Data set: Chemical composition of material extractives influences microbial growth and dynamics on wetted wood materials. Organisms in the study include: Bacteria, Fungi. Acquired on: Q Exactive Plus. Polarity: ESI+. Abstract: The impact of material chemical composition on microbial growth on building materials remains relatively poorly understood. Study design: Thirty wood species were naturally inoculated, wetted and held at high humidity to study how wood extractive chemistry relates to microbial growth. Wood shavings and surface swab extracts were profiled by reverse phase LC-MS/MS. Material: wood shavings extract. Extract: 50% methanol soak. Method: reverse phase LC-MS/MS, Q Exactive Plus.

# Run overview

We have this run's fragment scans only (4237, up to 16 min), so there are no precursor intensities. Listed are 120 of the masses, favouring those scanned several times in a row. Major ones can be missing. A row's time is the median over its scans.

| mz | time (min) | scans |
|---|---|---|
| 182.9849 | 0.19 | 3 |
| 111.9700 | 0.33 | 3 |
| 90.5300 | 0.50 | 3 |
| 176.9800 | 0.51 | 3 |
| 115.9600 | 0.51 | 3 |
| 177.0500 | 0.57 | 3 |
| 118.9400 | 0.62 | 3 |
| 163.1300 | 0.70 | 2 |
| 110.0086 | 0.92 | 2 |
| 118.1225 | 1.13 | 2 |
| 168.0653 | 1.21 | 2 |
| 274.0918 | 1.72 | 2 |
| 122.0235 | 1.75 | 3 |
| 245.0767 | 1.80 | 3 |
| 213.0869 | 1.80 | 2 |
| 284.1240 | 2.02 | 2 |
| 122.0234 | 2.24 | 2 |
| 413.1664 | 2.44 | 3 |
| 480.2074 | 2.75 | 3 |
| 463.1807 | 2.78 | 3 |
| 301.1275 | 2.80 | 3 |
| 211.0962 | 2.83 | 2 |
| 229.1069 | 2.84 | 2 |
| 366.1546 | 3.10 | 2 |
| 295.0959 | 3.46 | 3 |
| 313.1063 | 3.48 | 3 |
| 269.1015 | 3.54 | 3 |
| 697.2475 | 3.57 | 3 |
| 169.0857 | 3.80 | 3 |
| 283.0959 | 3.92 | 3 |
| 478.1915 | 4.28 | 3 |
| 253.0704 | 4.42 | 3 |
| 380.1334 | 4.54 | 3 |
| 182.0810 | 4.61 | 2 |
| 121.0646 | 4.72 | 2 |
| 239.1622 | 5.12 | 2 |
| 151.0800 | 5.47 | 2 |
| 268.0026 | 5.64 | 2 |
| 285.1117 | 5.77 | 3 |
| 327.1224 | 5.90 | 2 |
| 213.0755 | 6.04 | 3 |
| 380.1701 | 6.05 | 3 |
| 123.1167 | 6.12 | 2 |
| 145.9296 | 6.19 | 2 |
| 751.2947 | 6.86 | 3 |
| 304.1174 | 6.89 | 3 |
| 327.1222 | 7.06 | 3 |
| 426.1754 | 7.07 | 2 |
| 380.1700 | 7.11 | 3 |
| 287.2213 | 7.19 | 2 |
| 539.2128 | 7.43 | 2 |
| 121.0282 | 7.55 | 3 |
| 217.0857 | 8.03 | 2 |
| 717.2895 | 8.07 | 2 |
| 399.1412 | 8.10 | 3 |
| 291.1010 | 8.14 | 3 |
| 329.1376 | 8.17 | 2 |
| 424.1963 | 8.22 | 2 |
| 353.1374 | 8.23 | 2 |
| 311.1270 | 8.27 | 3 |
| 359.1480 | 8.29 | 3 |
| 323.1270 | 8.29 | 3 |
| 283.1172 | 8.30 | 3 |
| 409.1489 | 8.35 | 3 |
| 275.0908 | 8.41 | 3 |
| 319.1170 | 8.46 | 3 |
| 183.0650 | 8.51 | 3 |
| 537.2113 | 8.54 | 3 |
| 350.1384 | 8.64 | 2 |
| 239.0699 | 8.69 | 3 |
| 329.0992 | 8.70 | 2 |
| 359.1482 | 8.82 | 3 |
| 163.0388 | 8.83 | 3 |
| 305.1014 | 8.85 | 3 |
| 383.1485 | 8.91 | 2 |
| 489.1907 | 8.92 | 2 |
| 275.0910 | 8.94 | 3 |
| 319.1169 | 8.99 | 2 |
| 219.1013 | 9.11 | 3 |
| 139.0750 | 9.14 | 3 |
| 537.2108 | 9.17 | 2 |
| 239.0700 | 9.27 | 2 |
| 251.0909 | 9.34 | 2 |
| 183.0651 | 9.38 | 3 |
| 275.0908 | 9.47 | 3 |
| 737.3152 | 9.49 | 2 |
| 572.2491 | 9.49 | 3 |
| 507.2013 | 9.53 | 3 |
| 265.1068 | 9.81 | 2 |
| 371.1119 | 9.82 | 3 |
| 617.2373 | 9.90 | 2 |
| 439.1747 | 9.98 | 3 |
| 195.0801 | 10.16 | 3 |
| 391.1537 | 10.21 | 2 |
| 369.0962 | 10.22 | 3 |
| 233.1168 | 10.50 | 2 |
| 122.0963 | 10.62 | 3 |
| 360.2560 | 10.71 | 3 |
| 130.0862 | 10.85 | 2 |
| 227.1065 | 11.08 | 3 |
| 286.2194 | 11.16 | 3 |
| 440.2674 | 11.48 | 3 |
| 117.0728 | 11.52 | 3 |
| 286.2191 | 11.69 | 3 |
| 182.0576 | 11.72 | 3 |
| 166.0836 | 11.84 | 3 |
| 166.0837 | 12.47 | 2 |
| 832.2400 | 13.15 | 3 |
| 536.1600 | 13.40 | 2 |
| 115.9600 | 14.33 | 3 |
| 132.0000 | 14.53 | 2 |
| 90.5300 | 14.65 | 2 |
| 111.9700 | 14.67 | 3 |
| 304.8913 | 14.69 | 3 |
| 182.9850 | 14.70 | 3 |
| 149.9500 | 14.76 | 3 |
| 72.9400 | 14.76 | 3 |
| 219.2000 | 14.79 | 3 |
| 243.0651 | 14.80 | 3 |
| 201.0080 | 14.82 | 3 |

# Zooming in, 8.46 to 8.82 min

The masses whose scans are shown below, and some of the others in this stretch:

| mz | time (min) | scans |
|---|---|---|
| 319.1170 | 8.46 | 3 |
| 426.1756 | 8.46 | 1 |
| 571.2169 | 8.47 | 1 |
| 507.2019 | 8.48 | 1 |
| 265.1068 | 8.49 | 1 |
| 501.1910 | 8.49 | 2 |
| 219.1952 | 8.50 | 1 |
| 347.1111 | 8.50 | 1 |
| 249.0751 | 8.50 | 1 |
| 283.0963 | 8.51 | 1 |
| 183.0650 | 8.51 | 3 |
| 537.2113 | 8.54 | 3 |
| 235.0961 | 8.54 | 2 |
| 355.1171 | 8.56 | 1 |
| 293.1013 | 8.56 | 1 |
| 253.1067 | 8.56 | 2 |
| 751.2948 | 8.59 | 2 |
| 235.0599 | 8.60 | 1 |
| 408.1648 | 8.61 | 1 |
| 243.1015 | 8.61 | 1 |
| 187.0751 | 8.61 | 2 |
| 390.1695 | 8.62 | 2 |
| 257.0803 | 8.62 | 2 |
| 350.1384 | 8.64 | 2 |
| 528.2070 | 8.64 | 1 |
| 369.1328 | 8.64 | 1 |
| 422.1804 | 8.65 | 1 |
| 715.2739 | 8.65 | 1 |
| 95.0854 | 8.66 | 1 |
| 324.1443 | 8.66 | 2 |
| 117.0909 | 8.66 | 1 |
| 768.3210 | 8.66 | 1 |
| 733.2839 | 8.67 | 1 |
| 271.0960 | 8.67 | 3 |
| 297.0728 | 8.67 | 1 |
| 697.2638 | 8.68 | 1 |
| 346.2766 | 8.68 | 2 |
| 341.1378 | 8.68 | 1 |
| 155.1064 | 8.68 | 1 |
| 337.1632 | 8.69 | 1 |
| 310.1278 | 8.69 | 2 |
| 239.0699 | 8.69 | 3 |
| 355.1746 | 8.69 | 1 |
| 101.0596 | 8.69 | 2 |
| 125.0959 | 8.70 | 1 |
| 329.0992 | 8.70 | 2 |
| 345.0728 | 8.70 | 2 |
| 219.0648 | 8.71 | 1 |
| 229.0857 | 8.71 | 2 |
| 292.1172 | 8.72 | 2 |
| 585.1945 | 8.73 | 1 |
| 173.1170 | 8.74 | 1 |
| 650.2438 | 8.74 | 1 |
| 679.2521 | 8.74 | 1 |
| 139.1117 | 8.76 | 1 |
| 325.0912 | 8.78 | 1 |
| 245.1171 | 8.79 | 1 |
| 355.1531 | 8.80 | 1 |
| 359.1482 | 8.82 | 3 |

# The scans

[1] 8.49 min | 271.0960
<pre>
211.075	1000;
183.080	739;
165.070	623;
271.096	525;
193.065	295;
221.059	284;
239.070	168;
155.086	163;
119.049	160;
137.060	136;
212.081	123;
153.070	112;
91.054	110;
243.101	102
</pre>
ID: The ion is C16H15O4+. Likely class: Stilbenes.
Peak formulas, by exact mass:
- 271.096 precursor
- 243.101 C15H15O3+
- 239.070 C15H11O3+
- 221.059 C15H9O2+
- 211.075 C14H11O2+
- 193.065 C14H9O+
- 183.080 C13H11O+
- 165.070 C13H9+
- 155.086 C12H11+
- 153.070 C12H9+
- 137.060 C8H9O2+
- 119.049 C8H7O+
- 91.054 C7H7+

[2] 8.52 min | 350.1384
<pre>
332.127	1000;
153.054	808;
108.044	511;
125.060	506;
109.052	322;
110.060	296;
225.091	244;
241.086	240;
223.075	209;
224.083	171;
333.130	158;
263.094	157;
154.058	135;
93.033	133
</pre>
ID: The ion is C21H20NO4+.
Peak formulas, by exact mass:
- 332.127 C21H18NO3+
- 241.086 C15H13O3+
- 225.091 C15H13O2+
- 223.075 C15H11O2+
- 153.054 C8H9O3+
- 125.060 C7H9O2+
- 110.060 C6H8NO+
- 108.044 C6H6NO+
- 93.033 C6H5O+

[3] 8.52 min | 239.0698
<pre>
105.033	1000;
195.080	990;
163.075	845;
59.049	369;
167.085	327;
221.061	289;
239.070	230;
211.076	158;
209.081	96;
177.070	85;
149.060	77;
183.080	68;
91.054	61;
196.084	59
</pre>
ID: Ion C15H11O3+, likely [M+H]+ of C15H10O3; structure open.
Peak formulas, by exact mass:
- 239.070 precursor
- 221.061 C15H9O2+
- 211.076 C14H11O2+
- 195.080 C14H11O+
- 183.080 C13H11O+
- 177.070 C14H9+
- 167.085 C13H11+
- 105.033 C7H5O+
- 91.054 C7H7+
Chance of each structure for C15H10O3 [M+H]+:
- 6% 3-phenyl-1-benzofuran-5-carboxylic acid, O=C(O)c1ccc2occ(-c3ccccc3)c2c1
- 4% O=C(O)c1ccc2c(c1)C1OC2c2ccccc21
- 3% 2-phenyl-1-benzofuran-4-carboxylic acid, O=C(O)c1cccc2oc(-c3ccccc3)cc12
- 3% 1-hydroxyphenanthrene-3-carboxylic acid, O=C(O)c1cc(O)c2ccc3ccccc3c2c1
- 84% other

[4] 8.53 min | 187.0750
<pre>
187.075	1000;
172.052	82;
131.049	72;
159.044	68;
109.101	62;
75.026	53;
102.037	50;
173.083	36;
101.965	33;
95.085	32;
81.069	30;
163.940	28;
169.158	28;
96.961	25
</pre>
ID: Ion formula probably C12H11O2+.

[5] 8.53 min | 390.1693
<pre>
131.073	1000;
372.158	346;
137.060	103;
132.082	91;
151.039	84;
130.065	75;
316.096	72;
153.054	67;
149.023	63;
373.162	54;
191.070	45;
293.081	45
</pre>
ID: Precursor loses H2O to 372.158. Candidate ion formulas, none certain: C24H24NO4+, score 0.85. If right, neutral C24H23NO4, [M+H]+. If C24H24NO4+: assigned product ions: 372.158 C24H22NO3+, 316.096 C20H14NO3+, 293.081 C18H13O4+, 191.070 C11H11O3+, 153.054 C8H9O3+, 151.039 C8H7O3+, 149.023 C8H5O3+, 137.060 C8H9O2+, 132.082 C9H10N+, 130.065 C9H8N+. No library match.

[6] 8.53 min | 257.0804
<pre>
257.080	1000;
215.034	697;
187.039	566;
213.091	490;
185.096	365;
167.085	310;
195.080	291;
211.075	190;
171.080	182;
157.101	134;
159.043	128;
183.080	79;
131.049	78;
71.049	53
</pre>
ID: The ion is C15H13O4+.
Peak formulas, by exact mass:
- 257.080 precursor
- 215.034 C12H7O4+
- 213.091 C14H13O2+
- 211.075 C14H11O2+
- 195.080 C14H11O+
- 187.039 C11H7O3+
- 185.096 C13H13O+
- 183.080 C13H11O+
- 171.080 C12H11O+
- 167.085 C13H11+
- 159.043 C10H7O2+
- 157.101 C12H13+
- 131.049 C9H7O+
- 71.049 C4H7O+

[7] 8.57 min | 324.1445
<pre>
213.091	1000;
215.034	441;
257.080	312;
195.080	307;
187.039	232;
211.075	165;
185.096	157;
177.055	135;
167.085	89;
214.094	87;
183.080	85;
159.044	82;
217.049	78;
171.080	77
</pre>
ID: Ion C16H22NO6+, likely [M+NH4]+ of C16H18O6; structure open.
Peak formulas, by exact mass:
- 257.080 C15H13O4+
- 213.091 C14H13O2+
- 211.075 C14H11O2+
- 195.080 C14H11O+
- 185.096 C13H13O+
- 183.080 C13H11O+
- 177.055 C10H9O3+
- 171.080 C12H11O+
- 167.085 C13H11+
- 159.044 C10H7O2+

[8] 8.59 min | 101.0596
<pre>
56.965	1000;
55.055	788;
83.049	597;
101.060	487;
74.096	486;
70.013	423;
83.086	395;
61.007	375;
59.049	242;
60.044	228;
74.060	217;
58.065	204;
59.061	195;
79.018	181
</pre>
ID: The ion is C5H9O2+. Possibly formed in the source.

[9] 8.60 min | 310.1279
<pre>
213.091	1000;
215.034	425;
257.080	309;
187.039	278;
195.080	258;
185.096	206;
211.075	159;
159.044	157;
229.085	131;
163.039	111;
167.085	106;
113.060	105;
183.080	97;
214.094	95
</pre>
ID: Ion C15H20NO6+, likely [M+NH4]+ of C15H16O6; structure open.
Peak formulas, by exact mass:
- 257.080 C15H13O4+
- 229.085 C14H13O3+
- 215.034 C12H7O4+
- 213.091 C14H13O2+
- 211.075 C14H11O2+
- 195.080 C14H11O+
- 185.096 C13H13O+
- 183.080 C13H11O+
- 167.085 C13H11+
- 163.039 C9H7O3+
- 159.044 C10H7O2+
- 113.060 C6H9O2+

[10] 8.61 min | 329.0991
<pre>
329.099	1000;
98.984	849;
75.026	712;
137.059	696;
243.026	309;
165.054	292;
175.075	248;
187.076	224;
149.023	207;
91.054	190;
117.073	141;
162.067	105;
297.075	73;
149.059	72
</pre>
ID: Comes out with scan 7, and together they fit one molecule, C16H18O6, as [M+NH4]+ there and [M+Na]+ here. Going by this scan only: Ion formula probably C18H17O6+. This scan alone may not settle the call.
Peak formulas, by exact mass:
- 329.099 precursor
- 297.075 C17H13O5+
- 243.026 C13H7O5+
- 187.076 C12H11O2+
- 175.075 C11H11O2+
- 165.054 C9H9O3+
- 149.059 C9H9O2+
- 149.023 C8H5O3+
- 137.059 C8H9O2+
- 91.054 C7H7+

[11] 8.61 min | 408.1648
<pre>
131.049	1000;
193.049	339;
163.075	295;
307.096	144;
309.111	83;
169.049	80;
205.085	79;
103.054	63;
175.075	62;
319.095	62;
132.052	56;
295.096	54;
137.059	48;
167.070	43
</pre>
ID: Ion C20H26NO8+, likely [M+NH4]+ of C20H22O8; structure open.
Peak formulas, by exact mass:
- 319.095 C20H15O4+
- 309.111 C19H17O4+
- 307.096 C19H15O4+
- 295.096 C18H15O4+
- 205.085 C12H13O3+
- 193.049 C10H9O4+
- 175.075 C11H11O2+
- 169.049 C8H9O4+
- 167.070 C9H11O3+
- 163.075 C10H11O2+
- 137.059 C8H9O2+
- 131.049 C9H7O+
- 103.054 C8H7+

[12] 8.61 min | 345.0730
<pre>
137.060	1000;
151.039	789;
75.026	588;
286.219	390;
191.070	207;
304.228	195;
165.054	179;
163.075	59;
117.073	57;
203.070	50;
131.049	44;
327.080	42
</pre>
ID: Elutes with scan 7, and the two masses fit one molecule, C16H18O6, as [M+NH4]+ there and [M+K]+ here. The ion is then C16H18KO6+.
Peak formulas, by exact mass:
- 203.070 C12H11O3+
- 191.070 C11H11O3+
- 165.054 C9H9O3+
- 163.075 C10H11O2+
- 151.039 C8H7O3+
- 137.060 C8H9O2+
- 131.049 C9H7O+

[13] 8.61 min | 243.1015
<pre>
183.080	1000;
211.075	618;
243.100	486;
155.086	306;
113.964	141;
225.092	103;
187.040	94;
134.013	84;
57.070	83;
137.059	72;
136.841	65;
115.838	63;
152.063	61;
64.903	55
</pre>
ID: The ion is C15H15O3+.
Peak formulas, by exact mass:
- 243.100 precursor
- 225.092 C15H13O2+
- 211.075 C14H11O2+
- 183.080 C13H11O+
- 155.086 C12H11+
- 137.059 C8H9O2+
- 57.070 C4H9+

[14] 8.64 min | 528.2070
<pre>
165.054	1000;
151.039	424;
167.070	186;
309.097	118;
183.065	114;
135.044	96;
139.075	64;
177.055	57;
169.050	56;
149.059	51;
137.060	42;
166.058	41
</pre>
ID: Ion C24H34NO12+, likely [M+NH4]+ of C24H30O12; structure open. Likely class: Tannins.
Peak formulas, by exact mass:
- 309.097 C15H17O7+
- 183.065 C9H11O4+
- 177.055 C10H9O3+
- 169.050 C8H9O4+
- 167.070 C9H11O3+
- 165.054 C9H9O3+
- 151.039 C8H7O3+
- 149.059 C9H9O2+
- 139.075 C8H11O2+
- 137.060 C8H9O2+
- 135.044 C8H7O2+

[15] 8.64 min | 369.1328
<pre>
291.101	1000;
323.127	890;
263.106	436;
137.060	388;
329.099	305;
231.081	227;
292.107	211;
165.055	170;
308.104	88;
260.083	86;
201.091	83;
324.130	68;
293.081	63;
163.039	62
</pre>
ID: Ion C21H21O6+, likely [M+H]+ of C21H20O6; structure open.
Peak formulas, by exact mass:
- 329.099 C18H17O6+
- 323.127 C20H19O4+
- 293.081 C18H13O4+
- 291.101 C19H15O3+
- 263.106 C18H15O2+
- 231.081 C17H11O+
- 201.091 C13H13O2+
- 165.055 C9H9O3+
- 163.039 C9H7O3+
- 137.060 C8H9O2+

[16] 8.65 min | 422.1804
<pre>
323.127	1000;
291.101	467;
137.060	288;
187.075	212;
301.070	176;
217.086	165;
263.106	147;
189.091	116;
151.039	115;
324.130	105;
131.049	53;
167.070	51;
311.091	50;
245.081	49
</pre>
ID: Ion C21H28NO8+, likely [M+NH4]+ of C21H24O8; structure open. This scan alone may not settle the call.
Peak formulas, by exact mass:
- 323.127 C20H19O4+
- 311.091 C18H15O5+
- 291.101 C19H15O3+
- 263.106 C18H15O2+
- 245.081 C14H13O4+
- 217.086 C13H13O3+
- 189.091 C12H13O2+
- 187.075 C12H11O2+
- 167.070 C9H11O3+
- 151.039 C8H7O3+
- 137.060 C8H9O2+
- 131.049 C9H7O+

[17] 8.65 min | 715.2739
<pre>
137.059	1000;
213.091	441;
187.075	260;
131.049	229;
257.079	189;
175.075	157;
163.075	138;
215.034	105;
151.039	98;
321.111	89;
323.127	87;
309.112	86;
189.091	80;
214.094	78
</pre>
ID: Candidate ion formulas, none certain: C40H43O12+, score 0.25. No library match.

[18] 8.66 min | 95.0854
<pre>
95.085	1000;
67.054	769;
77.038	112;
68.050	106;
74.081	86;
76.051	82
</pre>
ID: The ion is C7H11+.
Peak formulas, by exact mass:
- 95.085 precursor
- 67.054 C5H7+

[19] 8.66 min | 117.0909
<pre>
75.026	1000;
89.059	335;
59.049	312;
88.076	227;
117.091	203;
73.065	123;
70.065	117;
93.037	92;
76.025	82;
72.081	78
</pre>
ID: Precursor loses C2H4 to 89.059. Fragments with one fitting formula: 89.059 C4H9O2+, 88.076 C4H10NO+, 72.081 C4H10N+, 70.065 C4H8N+, 59.049 C3H7O+. Commonly read as 89.059 (polyethylene glycol unit), though other structures fit. No confident formula. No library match.

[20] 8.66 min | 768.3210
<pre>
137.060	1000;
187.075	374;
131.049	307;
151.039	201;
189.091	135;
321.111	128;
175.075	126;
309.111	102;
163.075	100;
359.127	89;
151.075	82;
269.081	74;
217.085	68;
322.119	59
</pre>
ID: Ion formula probably C40H50NO14+.
Peak formulas, by exact mass:
- 359.127 C23H19O4+
- 321.111 C20H17O4+
- 309.111 C19H17O4+
- 269.081 C16H13O4+
- 217.085 C13H13O3+
- 189.091 C12H13O2+
- 187.075 C12H11O2+
- 175.075 C11H11O2+
- 163.075 C10H11O2+
- 151.075 C9H11O2+
- 151.039 C8H7O3+
- 137.060 C8H9O2+
- 131.049 C9H7O+

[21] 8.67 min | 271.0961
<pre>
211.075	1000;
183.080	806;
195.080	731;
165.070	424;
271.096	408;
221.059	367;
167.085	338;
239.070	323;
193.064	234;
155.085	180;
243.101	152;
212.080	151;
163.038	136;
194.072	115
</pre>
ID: Ion C16H15O4+, likely [M+H]+ of C16H14O4; structure open.
Peak formulas, by exact mass:
- 271.096 precursor
- 243.101 C15H15O3+
- 239.070 C15H11O3+
- 221.059 C15H9O2+
- 211.075 C14H11O2+
- 195.080 C14H11O+
- 193.064 C14H9O+
- 183.080 C13H11O+
- 167.085 C13H11+
- 165.070 C13H9+
- 163.038 C9H7O3+
- 155.085 C12H11+
Chance of each structure for C16H14O4 [M+H]+:
- 34% COc1cc(C=Cc2ccc(O)c(C=O)c2)ccc1O
- 3% COc1cc(C=Cc2ccc(O)cc2)cc(C=O)c1O (in silico)
- 63% other

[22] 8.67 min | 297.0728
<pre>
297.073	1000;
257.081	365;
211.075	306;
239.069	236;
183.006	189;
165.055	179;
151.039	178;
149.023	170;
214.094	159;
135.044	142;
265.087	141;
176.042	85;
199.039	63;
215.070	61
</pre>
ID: Ion formula probably C15H14NaO5+.
Peak formulas, by exact mass:
- 297.073 precursor
- 257.081 C15H13O4+
- 215.070 C13H11O3+
- 211.075 C14H11O2+
- 199.039 C12H7O3+
- 165.055 C9H9O3+
- 151.039 C8H7O3+
- 149.023 C8H5O3+
- 135.044 C8H7O2+

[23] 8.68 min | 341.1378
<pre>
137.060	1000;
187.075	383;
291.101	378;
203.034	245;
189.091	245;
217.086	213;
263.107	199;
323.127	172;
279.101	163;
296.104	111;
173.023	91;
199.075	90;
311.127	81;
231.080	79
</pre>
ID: [M+H-H2O]+ of C20H22O6, probably pinoresinol, COc1cc(C2OCC3C(c4ccc(O)c(OC)c4)OCC23)ccc1O.
Peak formulas, by exact mass:
- 323.127 C20H19O4+
- 311.127 C19H19O4+
- 291.101 C19H15O3+
- 279.101 C18H15O3+
- 263.107 C18H15O2+
- 231.080 C17H11O+
- 217.086 C13H13O3+
- 203.034 C11H7O4+
- 199.075 C13H11O2+
- 189.091 C12H13O2+
- 187.075 C12H11O2+
- 137.060 C8H9O2+
Chance of each structure for C20H22O6 [M+H-H2O]+:
- 70% pinoresinol, COc1cc(C2OCC3C(c4ccc(O)c(OC)c4)OCC23)ccc1O
- 8% COc1cc(C2c3cc(O)c(OC)cc3CC3C(O)OCC23)ccc1O
- 7% COc1cc(C2c3cc(O)c(OC)cc3C(O)C3COCC23)ccc1O
- 15% other

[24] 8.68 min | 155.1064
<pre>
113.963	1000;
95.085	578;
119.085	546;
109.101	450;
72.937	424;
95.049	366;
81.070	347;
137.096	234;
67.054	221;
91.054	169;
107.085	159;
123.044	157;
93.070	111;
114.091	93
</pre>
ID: Ion C9H15O2+, likely [M+H]+ of C9H14O2; structure open.
Peak formulas, by exact mass:
- 137.096 C9H13O+
- 119.085 C9H11+
- 109.101 C8H13+
- 107.085 C8H11+
- 95.085 C7H11+
- 95.049 C6H7O+
- 93.070 C7H9+
- 91.054 C7H7+
- 81.070 C6H9+
- 67.054 C5H7+
Chance of each structure for C9H14O2 [M+H]+:
- 7% 5-pent-1-enyloxolan-2-one, CCCC=CC1CCC(=O)O1
- 93% other

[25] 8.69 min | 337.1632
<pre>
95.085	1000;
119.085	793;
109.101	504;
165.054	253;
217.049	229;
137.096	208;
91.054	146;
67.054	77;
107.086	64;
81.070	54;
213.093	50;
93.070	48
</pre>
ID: Ion formula probably C18H25O6+. The call may need more than this one scan.
Peak formulas, by exact mass:
- 165.054 C9H9O3+
- 137.096 C9H13O+
- 119.085 C9H11+
- 109.101 C8H13+
- 107.086 C8H11+
- 95.085 C7H11+
- 93.070 C7H9+
- 91.054 C7H7+
- 81.070 C6H9+
- 67.054 C5H7+

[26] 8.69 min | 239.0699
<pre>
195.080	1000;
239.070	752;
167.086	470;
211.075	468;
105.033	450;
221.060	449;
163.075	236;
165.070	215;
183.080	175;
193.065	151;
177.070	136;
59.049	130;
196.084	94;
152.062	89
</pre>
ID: The ion is C15H11O3+.
Peak formulas, by exact mass:
- 239.070 precursor
- 221.060 C15H9O2+
- 211.075 C14H11O2+
- 195.080 C14H11O+
- 193.065 C14H9O+
- 183.080 C13H11O+
- 177.070 C14H9+
- 167.086 C13H11+
- 165.070 C13H9+
- 105.033 C7H5O+

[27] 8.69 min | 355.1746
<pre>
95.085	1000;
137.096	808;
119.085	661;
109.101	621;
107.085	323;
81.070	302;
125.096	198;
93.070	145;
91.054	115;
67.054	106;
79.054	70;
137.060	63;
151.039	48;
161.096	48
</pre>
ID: Fragments with one fitting formula: 119.085 C9H11+, 109.101 C8H13+, 107.085 C8H11+, 95.085 C7H11+, 93.070 C7H9+, 91.054 C7H7+, 81.070 C6H9+, 79.054 C6H7+, 67.054 C5H7+. Candidate ion formulas, none certain: C18H27O7+, score 0.49. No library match.

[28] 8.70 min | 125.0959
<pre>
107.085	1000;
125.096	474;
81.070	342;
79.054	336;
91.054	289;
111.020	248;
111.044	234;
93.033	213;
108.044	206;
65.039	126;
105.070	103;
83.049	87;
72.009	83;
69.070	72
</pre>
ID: The ion is C8H13O+.
Peak formulas, by exact mass:
- 125.096 precursor
- 107.085 C8H11+
- 91.054 C7H7+
- 83.049 C5H7O+
- 81.070 C6H9+
- 79.054 C6H7+
- 69.070 C5H9+
- 65.039 C5H5+
Chance of each structure for C8H12O [M+H]+:
- 4% 1-(5-methylcyclopenten-1-yl)ethanone, CC(=O)C1=CCCC1C
- 4% 2-methylidenecycloheptan-1-one, C=C1CCCCCC1=O
- 4% 5-methylcyclohept-2-en-1-one, CC1CC=CC(=O)CC1
- 88% other

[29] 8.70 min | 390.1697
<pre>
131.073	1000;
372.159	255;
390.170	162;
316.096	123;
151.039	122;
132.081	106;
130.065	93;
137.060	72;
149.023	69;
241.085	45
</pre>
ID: Precursor loses H2O to 372.159. Candidate ion formulas, none certain: C24H24NO4+, score 0.78; C16H28N3O6S+, score 0.15. If right, neutral C24H23NO4, [M+H]+. If C24H24NO4+: fragments: 372.159 C24H22NO3+, 316.096 C20H14NO3+, 241.085 C15H13O3+, 151.039 C8H7O3+, 149.023 C8H5O3+, 137.060 C8H9O2+, 132.081 C9H10N+, 130.065 C9H8N+. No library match.

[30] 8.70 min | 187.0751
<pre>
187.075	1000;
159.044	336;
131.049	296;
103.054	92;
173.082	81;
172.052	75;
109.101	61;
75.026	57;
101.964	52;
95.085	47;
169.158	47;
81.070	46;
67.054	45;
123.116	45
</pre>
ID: Ion formula probably C12H11O2+.
Peak formulas, by exact mass:
- 187.075 precursor
- 159.044 C10H7O2+
- 131.049 C9H7O+
- 103.054 C8H7+
- 67.054 C5H7+

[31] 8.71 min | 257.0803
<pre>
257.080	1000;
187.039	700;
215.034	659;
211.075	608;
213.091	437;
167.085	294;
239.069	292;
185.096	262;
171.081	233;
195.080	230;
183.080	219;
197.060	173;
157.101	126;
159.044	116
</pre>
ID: The ion is C15H13O4+.
Peak formulas, by exact mass:
- 257.080 precursor
- 239.069 C15H11O3+
- 215.034 C12H7O4+
- 213.091 C14H13O2+
- 211.075 C14H11O2+
- 197.060 C13H9O2+
- 195.080 C14H11O+
- 187.039 C11H7O3+
- 185.096 C13H13O+
- 183.080 C13H11O+
- 171.081 C12H11O+
- 167.085 C13H11+
- 159.044 C10H7O2+
- 157.101 C12H13+

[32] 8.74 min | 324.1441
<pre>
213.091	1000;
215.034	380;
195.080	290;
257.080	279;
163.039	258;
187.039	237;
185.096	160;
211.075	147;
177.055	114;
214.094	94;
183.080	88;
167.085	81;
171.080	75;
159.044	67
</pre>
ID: Ion C16H22NO6+, likely [M+NH4]+ of C16H18O6; structure open.
Peak formulas, by exact mass:
- 257.080 C15H13O4+
- 213.091 C14H13O2+
- 211.075 C14H11O2+
- 195.080 C14H11O+
- 185.096 C13H13O+
- 183.080 C13H11O+
- 177.055 C10H9O3+
- 171.080 C12H11O+
- 167.085 C13H11+
- 163.039 C9H7O3+
- 159.044 C10H7O2+

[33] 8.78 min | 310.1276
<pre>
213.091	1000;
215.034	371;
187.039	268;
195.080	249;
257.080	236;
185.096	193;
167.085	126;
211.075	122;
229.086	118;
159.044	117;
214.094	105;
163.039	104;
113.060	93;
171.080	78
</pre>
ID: Ion C15H20NO6+, likely [M+NH4]+ of C15H16O6; structure open.
Peak formulas, by exact mass:
- 257.080 C15H13O4+
- 229.086 C14H13O3+
- 215.034 C12H7O4+
- 213.091 C14H13O2+
- 211.075 C14H11O2+
- 195.080 C14H11O+
- 185.096 C13H13O+
- 171.080 C12H11O+
- 167.085 C13H11+
- 163.039 C9H7O3+
- 159.044 C10H7O2+
- 113.060 C6H9O2+

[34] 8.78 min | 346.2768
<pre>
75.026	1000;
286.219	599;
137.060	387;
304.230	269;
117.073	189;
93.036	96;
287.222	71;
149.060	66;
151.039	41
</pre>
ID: Precursor loses C3H6 to 304.230. Candidate ion formulas, none certain: C19H40NO2S+, score 0.32. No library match.

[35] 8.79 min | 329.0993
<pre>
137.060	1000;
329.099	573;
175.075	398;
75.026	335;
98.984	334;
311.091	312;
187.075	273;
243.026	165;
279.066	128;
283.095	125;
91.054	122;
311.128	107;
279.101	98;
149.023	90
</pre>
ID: This mass peaks at the same time as that of scan 7, and together they fit one molecule, C16H18O6, as [M+NH4]+ there and [M+Na]+ here. So this ion is probably C16H18NaO6+.
Peak formulas, by exact mass:
- 329.099 precursor
- 311.091 C16H16NaO5+
- 283.095 C15H16NaO4+
- 243.026 C11H8NaO5+
- 187.075 C12H11O2+
- 175.075 C11H11O2+
- 149.023 C8H5O3+
- 137.060 C8H9O2+
- 91.054 C7H7+

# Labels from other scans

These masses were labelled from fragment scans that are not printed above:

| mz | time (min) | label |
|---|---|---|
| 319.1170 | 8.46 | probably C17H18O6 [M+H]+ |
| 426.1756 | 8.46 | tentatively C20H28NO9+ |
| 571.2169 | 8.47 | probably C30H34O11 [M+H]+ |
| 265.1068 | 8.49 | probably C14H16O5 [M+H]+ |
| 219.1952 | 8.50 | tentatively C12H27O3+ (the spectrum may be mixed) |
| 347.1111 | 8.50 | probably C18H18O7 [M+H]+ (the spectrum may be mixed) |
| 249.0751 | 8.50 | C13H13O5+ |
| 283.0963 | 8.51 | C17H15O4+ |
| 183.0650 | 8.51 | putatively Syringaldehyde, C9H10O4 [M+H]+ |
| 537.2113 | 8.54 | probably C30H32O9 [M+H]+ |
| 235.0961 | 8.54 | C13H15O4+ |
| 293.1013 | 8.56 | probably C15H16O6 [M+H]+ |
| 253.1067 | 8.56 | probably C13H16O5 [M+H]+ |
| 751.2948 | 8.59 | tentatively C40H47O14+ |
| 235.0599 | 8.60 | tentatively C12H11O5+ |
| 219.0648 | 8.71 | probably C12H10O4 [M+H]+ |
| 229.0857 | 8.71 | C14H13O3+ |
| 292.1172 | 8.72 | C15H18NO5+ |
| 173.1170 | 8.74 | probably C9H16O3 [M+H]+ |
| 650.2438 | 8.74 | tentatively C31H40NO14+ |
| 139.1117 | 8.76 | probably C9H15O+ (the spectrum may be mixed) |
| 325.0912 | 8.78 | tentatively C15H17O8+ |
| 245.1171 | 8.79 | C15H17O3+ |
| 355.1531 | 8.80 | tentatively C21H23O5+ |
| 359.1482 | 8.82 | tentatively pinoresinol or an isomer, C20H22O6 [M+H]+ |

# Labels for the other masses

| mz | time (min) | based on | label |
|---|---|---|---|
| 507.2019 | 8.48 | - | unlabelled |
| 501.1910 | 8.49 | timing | probably [M+H-2H2O]+ of the molecule that gives 537.2113 (C30H32O9) |
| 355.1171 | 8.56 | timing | probably [M+H-2H2O]+ of the molecule that gives 408.1648 (C20H22O8) |
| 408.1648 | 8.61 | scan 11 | probably C20H22O8 [M+NH4]+ |
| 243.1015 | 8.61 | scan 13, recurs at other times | C15H15O3+ (perhaps background, or a peak's tail) |
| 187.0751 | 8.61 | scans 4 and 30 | tentatively C12H11O2+ |
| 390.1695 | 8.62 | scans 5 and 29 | unlabelled |
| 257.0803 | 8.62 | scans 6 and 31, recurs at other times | C15H13O4+ (perhaps background, or a peak's tail) |
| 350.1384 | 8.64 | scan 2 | C21H20NO4+ |
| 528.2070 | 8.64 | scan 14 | probably C24H30O12 [M+NH4]+ |
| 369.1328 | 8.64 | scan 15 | probably C21H20O6 [M+H]+ |
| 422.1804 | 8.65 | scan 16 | probably C21H24O8 [M+NH4]+ |
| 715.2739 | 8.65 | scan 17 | unlabelled |
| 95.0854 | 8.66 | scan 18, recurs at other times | C7H11+ (perhaps background, or a peak's tail) |
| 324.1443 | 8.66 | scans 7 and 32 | probably C16H18O6 [M+NH4]+ |
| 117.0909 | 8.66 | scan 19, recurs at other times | unlabelled (perhaps background, or a peak's tail) |
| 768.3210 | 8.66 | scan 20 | tentatively C40H50NO14+ |
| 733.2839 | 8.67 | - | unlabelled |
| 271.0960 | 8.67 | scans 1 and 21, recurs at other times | probably C16H14O4 [M+H]+ (perhaps background, or a peak's tail) |
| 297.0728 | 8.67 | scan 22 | tentatively C15H14NaO5+ |
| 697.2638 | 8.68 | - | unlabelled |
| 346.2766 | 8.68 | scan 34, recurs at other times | unlabelled (perhaps background, or a peak's tail) |
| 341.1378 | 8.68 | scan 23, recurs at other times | likely pinoresinol, C20H22O6 [M+H-H2O]+ (perhaps background, or a peak's tail) |
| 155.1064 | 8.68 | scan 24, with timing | probably [M+H-H2O]+ of the molecule that gives 173.1170 (C9H16O3) |
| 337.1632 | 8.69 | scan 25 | tentatively C18H25O6+ |
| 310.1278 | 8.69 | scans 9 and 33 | probably C15H16O6 [M+NH4]+ |
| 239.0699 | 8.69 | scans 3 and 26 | probably C15H10O3 [M+H]+ |
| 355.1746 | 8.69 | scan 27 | unlabelled |
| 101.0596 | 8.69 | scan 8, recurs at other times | probably C5H9O2+ (perhaps background, or a peak's tail) |
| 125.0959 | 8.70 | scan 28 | C8H13O+ |
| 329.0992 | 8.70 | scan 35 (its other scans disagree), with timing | probably [M+Na]+ of the molecule that gives 324.1443 (C16H18O6) |
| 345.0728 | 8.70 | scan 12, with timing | probably [M+K]+ of the molecule that gives 324.1443 (C16H18O6) |
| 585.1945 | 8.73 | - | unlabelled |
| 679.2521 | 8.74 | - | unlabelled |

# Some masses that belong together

- At 8.54 min, 2 masses probably come from one molecule, C30H32O9: 537.2113 [M+H]+ and 501.1910 [M+H-2H2O]+.
- At 8.61 min, 2 masses probably come from one molecule, C20H22O8: 408.1648 [M+NH4]+ and 355.1171 [M+H-2H2O]+.
- At 8.66 min, 3 masses probably come from one molecule, C16H18O6: 324.1443 [M+NH4]+, 329.0992 [M+Na]+ and 345.0728 [M+K]+.
- At 8.74 min, 2 masses probably come from one molecule, C9H16O3: 173.1170 [M+H]+ and 155.1064 [M+H-H2O]+.